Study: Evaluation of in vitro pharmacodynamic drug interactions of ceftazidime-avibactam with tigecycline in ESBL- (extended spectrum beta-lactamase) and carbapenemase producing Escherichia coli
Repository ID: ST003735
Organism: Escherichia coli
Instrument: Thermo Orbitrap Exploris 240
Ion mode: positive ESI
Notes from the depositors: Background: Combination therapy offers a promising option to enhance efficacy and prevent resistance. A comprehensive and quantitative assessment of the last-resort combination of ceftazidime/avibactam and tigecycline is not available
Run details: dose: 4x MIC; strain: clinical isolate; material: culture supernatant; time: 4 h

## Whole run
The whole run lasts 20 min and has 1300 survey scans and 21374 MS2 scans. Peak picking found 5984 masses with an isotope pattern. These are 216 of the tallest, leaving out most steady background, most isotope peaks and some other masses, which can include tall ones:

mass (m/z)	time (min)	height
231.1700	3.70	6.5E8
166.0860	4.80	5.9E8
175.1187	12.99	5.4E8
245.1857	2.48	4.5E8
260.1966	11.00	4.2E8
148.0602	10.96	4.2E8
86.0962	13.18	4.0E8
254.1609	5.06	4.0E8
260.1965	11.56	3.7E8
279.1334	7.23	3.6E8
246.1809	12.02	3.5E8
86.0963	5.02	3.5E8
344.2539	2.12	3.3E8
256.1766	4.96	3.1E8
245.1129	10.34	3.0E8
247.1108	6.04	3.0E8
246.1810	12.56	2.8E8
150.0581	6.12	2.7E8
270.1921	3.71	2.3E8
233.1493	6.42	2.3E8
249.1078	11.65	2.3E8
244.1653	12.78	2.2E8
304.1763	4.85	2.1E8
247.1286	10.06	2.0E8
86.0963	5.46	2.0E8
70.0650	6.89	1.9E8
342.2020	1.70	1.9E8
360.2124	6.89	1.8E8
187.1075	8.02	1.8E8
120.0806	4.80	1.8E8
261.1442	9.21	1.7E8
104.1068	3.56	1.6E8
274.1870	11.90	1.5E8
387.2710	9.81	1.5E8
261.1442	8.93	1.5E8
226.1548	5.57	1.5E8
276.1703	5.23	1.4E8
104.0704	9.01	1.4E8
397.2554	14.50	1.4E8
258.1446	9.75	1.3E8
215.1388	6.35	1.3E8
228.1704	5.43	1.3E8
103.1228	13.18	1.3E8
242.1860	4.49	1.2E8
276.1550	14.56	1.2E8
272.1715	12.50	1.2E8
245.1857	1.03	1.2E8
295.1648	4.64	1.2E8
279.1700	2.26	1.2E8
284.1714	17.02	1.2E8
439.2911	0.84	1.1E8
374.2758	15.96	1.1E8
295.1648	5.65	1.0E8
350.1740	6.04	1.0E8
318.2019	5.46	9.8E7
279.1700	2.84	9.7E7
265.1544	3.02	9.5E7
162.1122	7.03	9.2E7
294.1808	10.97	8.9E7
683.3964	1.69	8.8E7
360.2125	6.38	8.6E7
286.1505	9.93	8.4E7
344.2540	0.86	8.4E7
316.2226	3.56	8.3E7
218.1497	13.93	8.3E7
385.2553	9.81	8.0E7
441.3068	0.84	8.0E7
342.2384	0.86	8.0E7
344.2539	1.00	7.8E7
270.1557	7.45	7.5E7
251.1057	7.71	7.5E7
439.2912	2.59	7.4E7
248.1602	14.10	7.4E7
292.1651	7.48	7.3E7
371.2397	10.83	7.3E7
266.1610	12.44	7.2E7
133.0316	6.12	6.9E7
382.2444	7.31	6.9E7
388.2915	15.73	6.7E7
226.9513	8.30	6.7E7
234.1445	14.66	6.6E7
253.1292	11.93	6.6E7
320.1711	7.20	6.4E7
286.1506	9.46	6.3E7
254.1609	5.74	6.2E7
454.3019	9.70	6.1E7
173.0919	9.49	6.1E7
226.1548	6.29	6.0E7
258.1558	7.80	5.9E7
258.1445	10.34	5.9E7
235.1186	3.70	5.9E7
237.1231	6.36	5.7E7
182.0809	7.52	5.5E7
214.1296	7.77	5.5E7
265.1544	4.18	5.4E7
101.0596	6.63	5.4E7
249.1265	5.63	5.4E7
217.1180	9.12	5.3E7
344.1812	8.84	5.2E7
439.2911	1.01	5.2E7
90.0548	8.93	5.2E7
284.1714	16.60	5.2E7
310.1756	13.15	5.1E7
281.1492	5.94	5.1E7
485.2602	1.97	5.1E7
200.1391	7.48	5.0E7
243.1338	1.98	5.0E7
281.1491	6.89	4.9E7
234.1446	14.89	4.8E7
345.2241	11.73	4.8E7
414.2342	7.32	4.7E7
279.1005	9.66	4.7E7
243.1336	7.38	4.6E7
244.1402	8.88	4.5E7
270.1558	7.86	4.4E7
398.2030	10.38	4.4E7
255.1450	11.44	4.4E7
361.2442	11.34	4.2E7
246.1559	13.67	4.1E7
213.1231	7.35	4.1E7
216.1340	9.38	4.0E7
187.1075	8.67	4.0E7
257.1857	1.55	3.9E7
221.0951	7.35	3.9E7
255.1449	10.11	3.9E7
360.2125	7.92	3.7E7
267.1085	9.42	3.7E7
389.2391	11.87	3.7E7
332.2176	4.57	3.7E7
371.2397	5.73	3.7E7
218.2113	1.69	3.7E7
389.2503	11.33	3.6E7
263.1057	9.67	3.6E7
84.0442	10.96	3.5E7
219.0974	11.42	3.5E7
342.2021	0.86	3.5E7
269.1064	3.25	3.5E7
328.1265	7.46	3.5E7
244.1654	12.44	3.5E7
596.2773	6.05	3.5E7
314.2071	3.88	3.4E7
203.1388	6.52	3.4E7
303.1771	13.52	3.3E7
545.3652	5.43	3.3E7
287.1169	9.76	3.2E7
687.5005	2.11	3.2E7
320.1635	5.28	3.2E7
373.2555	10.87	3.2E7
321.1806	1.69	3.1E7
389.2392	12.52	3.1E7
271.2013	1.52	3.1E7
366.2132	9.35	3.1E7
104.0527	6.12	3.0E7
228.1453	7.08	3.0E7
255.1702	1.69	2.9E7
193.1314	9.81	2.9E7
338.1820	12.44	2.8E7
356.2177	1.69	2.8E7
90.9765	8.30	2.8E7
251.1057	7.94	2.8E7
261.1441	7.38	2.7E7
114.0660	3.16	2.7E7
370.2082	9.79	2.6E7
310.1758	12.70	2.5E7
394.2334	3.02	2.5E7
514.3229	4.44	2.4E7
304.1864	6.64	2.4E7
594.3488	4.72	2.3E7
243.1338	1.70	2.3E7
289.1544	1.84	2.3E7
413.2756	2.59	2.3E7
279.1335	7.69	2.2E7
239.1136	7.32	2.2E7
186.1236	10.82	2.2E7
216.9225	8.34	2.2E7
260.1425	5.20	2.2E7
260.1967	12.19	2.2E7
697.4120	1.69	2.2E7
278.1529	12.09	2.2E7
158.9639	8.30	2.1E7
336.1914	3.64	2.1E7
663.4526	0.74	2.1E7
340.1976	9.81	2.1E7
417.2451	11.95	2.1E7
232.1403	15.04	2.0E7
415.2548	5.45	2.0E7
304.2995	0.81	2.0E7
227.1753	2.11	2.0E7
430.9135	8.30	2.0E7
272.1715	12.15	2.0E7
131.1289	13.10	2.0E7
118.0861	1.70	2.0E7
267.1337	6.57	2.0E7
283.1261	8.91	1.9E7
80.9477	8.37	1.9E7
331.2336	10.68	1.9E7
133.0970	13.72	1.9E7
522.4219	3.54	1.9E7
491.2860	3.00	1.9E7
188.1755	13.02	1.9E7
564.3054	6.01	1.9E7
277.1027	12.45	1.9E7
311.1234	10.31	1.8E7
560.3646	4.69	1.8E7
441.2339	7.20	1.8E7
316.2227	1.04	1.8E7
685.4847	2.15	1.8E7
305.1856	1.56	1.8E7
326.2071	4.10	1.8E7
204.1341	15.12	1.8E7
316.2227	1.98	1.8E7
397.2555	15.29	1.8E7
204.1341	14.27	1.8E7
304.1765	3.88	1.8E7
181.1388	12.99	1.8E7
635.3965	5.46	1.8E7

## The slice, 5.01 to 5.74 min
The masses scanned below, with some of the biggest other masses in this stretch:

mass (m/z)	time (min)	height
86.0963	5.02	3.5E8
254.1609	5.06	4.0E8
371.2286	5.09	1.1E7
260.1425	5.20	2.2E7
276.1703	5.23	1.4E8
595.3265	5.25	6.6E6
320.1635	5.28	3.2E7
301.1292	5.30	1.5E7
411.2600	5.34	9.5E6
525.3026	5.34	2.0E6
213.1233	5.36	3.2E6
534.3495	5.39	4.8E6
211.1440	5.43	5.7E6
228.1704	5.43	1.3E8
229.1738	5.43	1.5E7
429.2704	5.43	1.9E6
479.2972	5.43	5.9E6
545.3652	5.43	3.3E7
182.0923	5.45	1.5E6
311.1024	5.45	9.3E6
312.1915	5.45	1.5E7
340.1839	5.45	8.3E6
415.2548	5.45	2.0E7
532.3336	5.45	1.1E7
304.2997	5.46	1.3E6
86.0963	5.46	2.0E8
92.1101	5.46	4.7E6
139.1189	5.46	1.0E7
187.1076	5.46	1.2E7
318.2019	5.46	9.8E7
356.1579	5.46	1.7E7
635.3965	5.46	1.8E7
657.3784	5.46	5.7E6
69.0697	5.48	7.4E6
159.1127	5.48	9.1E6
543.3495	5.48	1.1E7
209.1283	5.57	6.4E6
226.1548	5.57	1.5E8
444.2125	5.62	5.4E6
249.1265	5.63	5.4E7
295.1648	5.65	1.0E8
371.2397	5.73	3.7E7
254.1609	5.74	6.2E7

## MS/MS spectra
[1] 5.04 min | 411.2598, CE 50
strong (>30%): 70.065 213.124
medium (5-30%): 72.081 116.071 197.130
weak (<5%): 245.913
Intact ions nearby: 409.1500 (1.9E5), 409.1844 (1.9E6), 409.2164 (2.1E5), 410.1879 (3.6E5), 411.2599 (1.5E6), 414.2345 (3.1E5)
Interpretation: Tentatively CC(C)C(N)C(=O)NC(C(=O)N1CCCC1C(=O)N1CCCC1C(=O)O)C(C)C or a related isomer (C20H34N4O5, [M+H]+). (p = 0.53). Likely class: Polypeptides.
Annotated peaks:
- 70.065: C4H8N+
- 72.081: C4H10N+
- 116.071: C5H10NO2+
- 213.124: C10H17N2O3+
Candidates for C20H34N4O5 [M+H]+, with the chance of each:
- CC(C)C(N)C(=O)NC(C(=O)N1CCCC1C(=O)N1CCCC1C(=O)O)C(C)C, p=49%
- other, p=51%

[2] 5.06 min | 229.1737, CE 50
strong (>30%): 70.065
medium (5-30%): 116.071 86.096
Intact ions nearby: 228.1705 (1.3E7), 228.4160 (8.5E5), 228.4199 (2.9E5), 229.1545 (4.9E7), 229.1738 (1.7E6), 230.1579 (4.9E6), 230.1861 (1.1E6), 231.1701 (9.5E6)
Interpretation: Ion formula C11H22N3O2+; adduct and structure open. The selected precursor is its M+1 isotope peak. (p = 0.97) The spectrum may be mixed.

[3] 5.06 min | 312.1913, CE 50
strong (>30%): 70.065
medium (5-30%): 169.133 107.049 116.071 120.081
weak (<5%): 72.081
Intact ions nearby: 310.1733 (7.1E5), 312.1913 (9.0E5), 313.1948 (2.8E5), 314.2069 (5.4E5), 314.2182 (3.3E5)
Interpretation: Tentatively Pro-Val-Pro, CC(C)C(NC(=O)C1CCCN1)C(=O)N1CCCC1C(=O)O or a related isomer (C15H25N3O4, [M+H]+). (p = 0.63). Likely class: Carboxylic acids and derivatives.
Annotated peaks:
- 70.065: C4H8N+
- 107.049: C7H7O+
- 116.071: C5H10NO2+
- 120.081: C8H10N+
- 169.133: C9H17N2O+

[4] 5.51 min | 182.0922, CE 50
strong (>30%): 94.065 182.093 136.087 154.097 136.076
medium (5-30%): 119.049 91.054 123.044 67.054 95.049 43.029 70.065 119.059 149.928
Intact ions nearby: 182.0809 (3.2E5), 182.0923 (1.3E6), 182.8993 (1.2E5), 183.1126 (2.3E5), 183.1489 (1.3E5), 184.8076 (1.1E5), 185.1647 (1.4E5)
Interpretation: Likely formula C8H11N3O2 ([M+H]+, ion C8H12N3O2+). (p = 0.99). Likely class: Diazines.
Annotated peaks:
- 67.054: C5H7+
- 70.065: C4H8N+
- 91.054: C7H7+ (CH5N3O2 lost)
- 94.065: C6H8N+ (C2H4N2O2 lost)
- 95.049: C6H7O+ (C2H5N3O lost)
- 123.044: C7H7O2+ (CH5N3 lost)
- 136.087: C7H10N3+ (CH2O2 lost)
- 154.097: C7H12N3O+ (CO lost)
- 182.093: precursor
Candidates for C8H11N3O2 [M+H]+, with the chance of each:
- 2-amino-6-propan-2-ylpyrimidine-4-carboxylic acid, CC(C)c1cc(C(=O)O)nc(N)n1, p=31%
- CCCc1cc(C(=O)O)nc(N)n1 (in silico), p=5%
- other, p=64%

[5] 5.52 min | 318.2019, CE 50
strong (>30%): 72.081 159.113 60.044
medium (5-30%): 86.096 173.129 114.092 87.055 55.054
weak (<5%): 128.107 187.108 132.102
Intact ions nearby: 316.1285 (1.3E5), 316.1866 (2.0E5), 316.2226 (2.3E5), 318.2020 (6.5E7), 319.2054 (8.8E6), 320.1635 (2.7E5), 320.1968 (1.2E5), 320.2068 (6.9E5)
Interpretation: Likely formula C14H27N3O5 ([M+H]+, ion C14H28N3O5+). (p = 0.99). Likely class: Carboxylic acids and derivatives.
Annotated peaks:
- 55.054: C4H7+
- 60.044: C2H6NO+
- 72.081: C4H10N+
- 86.096: C5H12N+
- 87.055: C3H7N2O+
- 114.092: C6H12NO+
- 128.107: C7H14NO+
- 159.113: C7H15N2O2+
- 173.129: C8H17N2O2+
Candidates for C14H27N3O5 [M+H]+, with the chance of each:
- Ser-Val-Leu, CC(C)CC(NC(=O)C(NC(=O)C(N)CO)C(C)C)C(=O)O, p=12%
- Ser-Leu-Val, CC(C)CC(NC(=O)C(N)CO)C(=O)NC(C(=O)O)C(C)C, p=6%
- Ser-Val-Ile, CCC(C)C(NC(=O)C(NC(=O)C(N)CO)C(C)C)C(=O)O, p=4%
- other, p=78%

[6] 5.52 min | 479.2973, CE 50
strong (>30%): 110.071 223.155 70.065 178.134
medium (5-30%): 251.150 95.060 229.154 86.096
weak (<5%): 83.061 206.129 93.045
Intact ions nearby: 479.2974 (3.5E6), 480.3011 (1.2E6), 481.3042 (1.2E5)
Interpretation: Ion formula C23H39N6O5+; adduct and structure open. (p = 1.00).
Annotated peaks:
- 70.065: C4H8N+
- 83.061: C4H7N2+
- 86.096: C5H12N+
- 95.060: C5H7N2+
- 110.071: C5H8N3+
- 178.134: C10H16N3+
- 223.155: C11H19N4O+
- 229.154: C11H21N2O3+
- 251.150: C12H19N4O2+

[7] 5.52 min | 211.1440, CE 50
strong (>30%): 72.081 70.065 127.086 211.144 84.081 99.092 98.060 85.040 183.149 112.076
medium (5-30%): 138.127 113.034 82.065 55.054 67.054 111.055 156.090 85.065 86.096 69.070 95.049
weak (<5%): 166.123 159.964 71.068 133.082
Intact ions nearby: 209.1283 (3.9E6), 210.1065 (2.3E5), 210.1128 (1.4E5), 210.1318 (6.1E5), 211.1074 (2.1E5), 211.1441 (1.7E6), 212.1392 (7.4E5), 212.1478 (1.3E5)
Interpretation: Likely formula C11H18N2O2 ([M+H]+, ion C11H19N2O2+). (p = 0.95).
Annotated peaks:
- 55.054: C4H7+
- 67.054: C5H7+
- 69.070: C5H9+
- 70.065: C4H8N+
- 72.081: C4H10N+
- 82.065: C5H8N+
- 84.081: C5H10N+
- 85.040: C3H5N2O+
- 85.065: C5H9O+
- 86.096: C5H12N+
- 95.049: C6H7O+
- 98.060: C5H8NO+
- 99.092: C5H11N2+
- 111.055: C5H7N2O+
- 112.076: C6H10NO+ (C5H9NO lost)
- 113.034: C4H5N2O2+ (C7H14 lost)
- 127.086: C6H11N2O+ (C5H8O lost)
- 138.127: C9H16N+ (C2H3NO2 lost)
- 166.123: C10H16NO+ (CH3NO lost)
- 183.149: C10H19N2O+ (CO lost)
- 211.144: precursor

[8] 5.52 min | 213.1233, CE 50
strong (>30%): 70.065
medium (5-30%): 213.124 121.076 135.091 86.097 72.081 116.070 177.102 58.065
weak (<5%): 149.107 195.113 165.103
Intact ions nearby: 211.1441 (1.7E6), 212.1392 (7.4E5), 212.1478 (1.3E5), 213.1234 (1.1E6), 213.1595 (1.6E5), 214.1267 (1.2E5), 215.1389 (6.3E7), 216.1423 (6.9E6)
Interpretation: Ion formula C10H17N2O3+; adduct and structure open. Possibly formed in the source. (p = 1.00).
Annotated peaks:
- 58.065: C3H8N+
- 70.065: C4H8N+
- 72.081: C4H10N+
- 86.097: C5H12N+
- 116.070: C5H10NO2+ (C5H7NO lost)
- 121.076: C7H9N2+ (C3H8O3 lost)
- 135.091: C8H11N2+ (C2H6O3 lost)
- 149.107: C9H13N2+ (CH2O2 + H2O lost)
- 177.102: C10H13N2O+ (2 H2O lost)
- 195.113: C10H15N2O2+ (H2O lost)
- 213.124: precursor

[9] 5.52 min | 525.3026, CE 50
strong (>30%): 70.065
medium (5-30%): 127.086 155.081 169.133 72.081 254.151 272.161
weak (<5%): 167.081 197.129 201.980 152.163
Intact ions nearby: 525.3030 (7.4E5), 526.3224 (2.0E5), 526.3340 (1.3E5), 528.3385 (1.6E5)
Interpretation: Ion formula C24H41N6O7+; adduct and structure open. (p = 0.99).
Annotated peaks:
- 70.065: C4H8N+
- 72.081: C4H10N+
- 127.086: C6H11N2O+
- 155.081: C7H11N2O2+
- 167.081: C8H11N2O2+
- 169.133: C9H17N2O+
- 197.129: C10H17N2O2+

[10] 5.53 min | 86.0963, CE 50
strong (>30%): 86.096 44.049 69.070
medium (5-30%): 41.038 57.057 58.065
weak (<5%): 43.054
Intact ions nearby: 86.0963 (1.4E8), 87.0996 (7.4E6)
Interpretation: Ion formula C5H12N+; adduct and structure open. (p = 1.00).
Annotated peaks:
- 41.038: C3H5+ (C2H7N lost)
- 43.054: C3H7+ (C2H5N lost)
- 44.049: C2H6N+ (C3H6 lost)
- 58.065: C3H8N+ (C2H4 lost)
- 69.070: C5H9+ (NH3 lost)
- 86.096: precursor

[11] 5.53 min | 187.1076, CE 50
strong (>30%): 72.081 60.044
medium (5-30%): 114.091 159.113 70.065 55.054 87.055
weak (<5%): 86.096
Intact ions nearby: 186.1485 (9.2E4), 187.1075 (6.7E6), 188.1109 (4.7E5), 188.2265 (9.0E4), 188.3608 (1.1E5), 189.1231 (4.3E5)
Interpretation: Ion formula C8H15N2O3+; adduct and structure open. (p = 1.00). Likely class: Carboxylic acids and derivatives. Possibly formed in the source.
Annotated peaks:
- 55.054: C4H7+
- 60.044: C2H6NO+
- 70.065: C4H8N+
- 72.081: C4H10N+
- 86.096: C5H12N+
- 87.055: C3H7N2O+
- 114.091: C6H12NO+ (C2H3NO2 lost)
- 159.113: C7H15N2O2+ (CO lost)

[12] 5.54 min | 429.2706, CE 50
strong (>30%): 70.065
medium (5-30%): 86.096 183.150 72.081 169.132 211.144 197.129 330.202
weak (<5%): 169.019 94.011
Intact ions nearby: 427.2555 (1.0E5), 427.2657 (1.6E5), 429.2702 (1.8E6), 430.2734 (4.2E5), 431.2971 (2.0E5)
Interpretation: Likely formula C20H36N4O6 ([M+H]+, ion C20H37N4O6+). (p = 0.99). Likely class: Polypeptides.
Annotated peaks:
- 70.065: C4H8N+
- 72.081: C4H10N+
- 86.096: C5H12N+
- 169.132: C9H17N2O+
- 183.150: C10H19N2O+
- 197.129: C10H17N2O2+
- 211.144: C11H19N2O2+
- 330.202: C15H28N3O5+ (C5H9NO lost)
Candidates for C20H36N4O6 [M+H]+, with the chance of each:
- CCC(C)C(NC(=O)C1CCCN1C(=O)C(N)C(C)C)C(=O)NC(C(=O)O)C(C)O (in silico), p=8%
- CC(C)CC(NC(=O)C1CCCN1C(=O)C(N)C(C)C)C(=O)NC(C(=O)O)C(C)O (in silico), p=4%
- other, p=88%

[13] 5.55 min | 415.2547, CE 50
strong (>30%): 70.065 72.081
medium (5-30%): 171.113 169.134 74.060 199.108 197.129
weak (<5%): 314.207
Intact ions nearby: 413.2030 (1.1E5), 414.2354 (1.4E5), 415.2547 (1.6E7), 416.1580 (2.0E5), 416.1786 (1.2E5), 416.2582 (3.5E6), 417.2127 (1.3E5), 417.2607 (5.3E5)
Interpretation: Likely formula C19H34N4O6 ([M+H]+, ion C19H35N4O6+). (p = 1.00).
Annotated peaks:
- 70.065: C4H8N+
- 72.081: C4H10N+
- 74.060: C3H8NO+
- 169.134: C9H17N2O+
- 171.113: C8H15N2O2+
- 197.129: C10H17N2O2+
- 199.108: C9H15N2O3+
Candidates for C19H34N4O6 [M+H]+, with the chance of each:
- CC(C)C(NC(=O)C(NC(=O)C1CCCN1C(=O)C(N)C(C)O)C(C)C)C(=O)O (in silico), p=21%
- other, p=79%

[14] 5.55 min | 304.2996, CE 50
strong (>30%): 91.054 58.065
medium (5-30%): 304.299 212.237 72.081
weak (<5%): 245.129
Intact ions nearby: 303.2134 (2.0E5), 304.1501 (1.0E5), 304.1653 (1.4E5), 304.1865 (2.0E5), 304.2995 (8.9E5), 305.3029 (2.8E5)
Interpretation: Ion formula C21H38N+; adduct and structure open. (p = 1.00). Likely class: Benzene and substituted derivatives.
Annotated peaks:
- 58.065: C3H8N+
- 72.081: C4H10N+
- 91.054: C7H7+
- 212.237: C14H30N+ (C7H8 lost)
- 304.299: precursor

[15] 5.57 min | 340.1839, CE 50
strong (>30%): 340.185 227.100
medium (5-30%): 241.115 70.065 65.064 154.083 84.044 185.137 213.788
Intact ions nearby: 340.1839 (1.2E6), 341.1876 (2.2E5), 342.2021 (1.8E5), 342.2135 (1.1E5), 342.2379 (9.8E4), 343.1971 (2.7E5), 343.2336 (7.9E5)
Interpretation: Appears at about the same time as scan 5, and the two masses fit one molecule, C14H27N3O5, as [M+H]+ there and [M+Na]+ here. That would make the ion C14H27N3NaO5+.
Annotated peaks:
- 70.065: C4H8N+
- 84.044: C4H6NO+
- 154.083: C6H13NNaO2+
- 227.100: C8H16N2NaO4+
- 241.115: C9H18N2NaO4+ (C5H9NO lost)
- 340.185: precursor

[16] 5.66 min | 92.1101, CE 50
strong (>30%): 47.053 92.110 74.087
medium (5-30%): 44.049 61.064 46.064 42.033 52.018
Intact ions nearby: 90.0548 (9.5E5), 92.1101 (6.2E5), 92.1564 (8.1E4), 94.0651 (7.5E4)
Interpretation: Losses from the precursor: C2H7N to 47.053.

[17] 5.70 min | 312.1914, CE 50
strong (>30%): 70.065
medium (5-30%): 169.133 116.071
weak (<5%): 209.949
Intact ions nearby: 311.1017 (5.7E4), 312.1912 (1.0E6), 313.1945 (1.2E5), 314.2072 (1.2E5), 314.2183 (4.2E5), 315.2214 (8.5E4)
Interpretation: Tentatively Pro-Val-Pro, CC(C)C(NC(=O)C1CCCN1)C(=O)N1CCCC1C(=O)O or a related isomer (C15H25N3O4, [M+H]+). (p = 0.64). Likely class: Carboxylic acids and derivatives.
Annotated peaks:
- 70.065: C4H8N+
- 116.071: C5H10NO2+
- 169.133: C9H17N2O+

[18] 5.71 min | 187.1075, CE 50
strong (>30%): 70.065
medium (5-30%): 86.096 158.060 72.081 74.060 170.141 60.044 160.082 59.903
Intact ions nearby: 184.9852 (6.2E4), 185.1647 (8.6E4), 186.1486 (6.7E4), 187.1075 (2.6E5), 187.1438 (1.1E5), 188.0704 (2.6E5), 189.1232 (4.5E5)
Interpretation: Likely formula C8H14N2O3 ([M+H]+, ion C8H15N2O3+). (p = 0.75). Likely class: Carboxylic acids and derivatives.
Annotated peaks:
- 60.044: C2H6NO+
- 70.065: C4H8N+
- 72.081: C4H10N+
- 74.060: C3H8NO+
- 86.096: C5H12N+

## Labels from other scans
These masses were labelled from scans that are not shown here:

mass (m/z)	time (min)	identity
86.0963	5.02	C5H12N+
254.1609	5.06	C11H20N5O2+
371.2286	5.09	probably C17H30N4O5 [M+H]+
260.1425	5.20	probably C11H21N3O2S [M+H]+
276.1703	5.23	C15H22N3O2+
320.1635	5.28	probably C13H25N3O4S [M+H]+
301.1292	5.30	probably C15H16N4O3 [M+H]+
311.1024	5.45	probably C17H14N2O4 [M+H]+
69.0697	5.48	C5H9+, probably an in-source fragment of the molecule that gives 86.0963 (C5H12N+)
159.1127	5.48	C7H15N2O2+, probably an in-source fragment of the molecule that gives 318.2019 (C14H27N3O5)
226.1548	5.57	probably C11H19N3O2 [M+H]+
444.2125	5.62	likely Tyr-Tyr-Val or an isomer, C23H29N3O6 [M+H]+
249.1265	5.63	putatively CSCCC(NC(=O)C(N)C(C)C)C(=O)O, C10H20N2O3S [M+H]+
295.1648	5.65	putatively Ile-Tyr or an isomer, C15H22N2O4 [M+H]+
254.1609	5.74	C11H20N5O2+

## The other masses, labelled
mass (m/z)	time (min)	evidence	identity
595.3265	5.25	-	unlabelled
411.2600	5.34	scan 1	tentatively CC(C)C(N)C(=O)NC(C(=O)N1CCCC1C(=O)N1CCCC1C(=O)O)C(C)C or an isomer, C20H34N4O5 [M+H]+
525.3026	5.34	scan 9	C24H41N6O7+
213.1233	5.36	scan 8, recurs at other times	C10H17N2O3+ (perhaps background, or a peak's tail)
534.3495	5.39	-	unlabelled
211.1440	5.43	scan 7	probably C11H18N2O2 [M+H]+
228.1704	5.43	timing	probably [M+NH4]+ of the molecule that gives 211.1440 (C11H18N2O2)
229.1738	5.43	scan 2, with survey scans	probably an isotope peak of 228.1704
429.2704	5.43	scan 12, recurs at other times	probably C20H36N4O6 [M+H]+ (perhaps background, or a peak's tail)
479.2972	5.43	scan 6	C23H39N6O5+
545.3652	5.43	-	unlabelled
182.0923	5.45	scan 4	probably C8H11N3O2 [M+H]+
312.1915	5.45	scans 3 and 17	tentatively Pro-Val-Pro or an isomer, C15H25N3O4 [M+H]+
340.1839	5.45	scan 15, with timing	probably [M+Na]+ of the molecule that gives 318.2019 (C14H27N3O5)
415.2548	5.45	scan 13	probably C19H34N4O6 [M+H]+
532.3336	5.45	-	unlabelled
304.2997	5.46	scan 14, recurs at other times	C21H38N+ (perhaps background, or a peak's tail)
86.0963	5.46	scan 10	C5H12N+
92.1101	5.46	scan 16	unlabelled
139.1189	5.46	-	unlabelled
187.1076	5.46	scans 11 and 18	probably C8H14N2O3 [M+H]+
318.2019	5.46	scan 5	probably C14H27N3O5 [M+H]+
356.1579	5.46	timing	probably [M+K]+ of the molecule that gives 318.2019 (C14H27N3O5)
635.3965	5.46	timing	probably [2M+H]+ of the molecule that gives 318.2019 (C14H27N3O5)
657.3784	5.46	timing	probably [2M+Na]+ of the molecule that gives 318.2019 (C14H27N3O5)
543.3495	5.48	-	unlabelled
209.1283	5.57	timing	probably [M+H-NH3]+ of the molecule that gives 226.1548 (C11H19N3O2)
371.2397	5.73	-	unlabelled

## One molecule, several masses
- At 5.43 min, 2 masses probably come from one molecule, C11H18N2O2: 211.1440 [M+H]+ and 228.1704 [M+NH4]+.
- At 5.46 min, 6 masses probably come from one molecule, C14H27N3O5: 318.2019 [M+H]+, 340.1839 [M+Na]+, 356.1579 [M+K]+, 635.3965 [2M+H]+, 657.3784 [2M+Na]+ and 159.1127 fragment.
- At 5.57 min, 2 masses probably come from one molecule, C11H19N3O2: 226.1548 [M+H]+ and 209.1283 [M+H-NH3]+.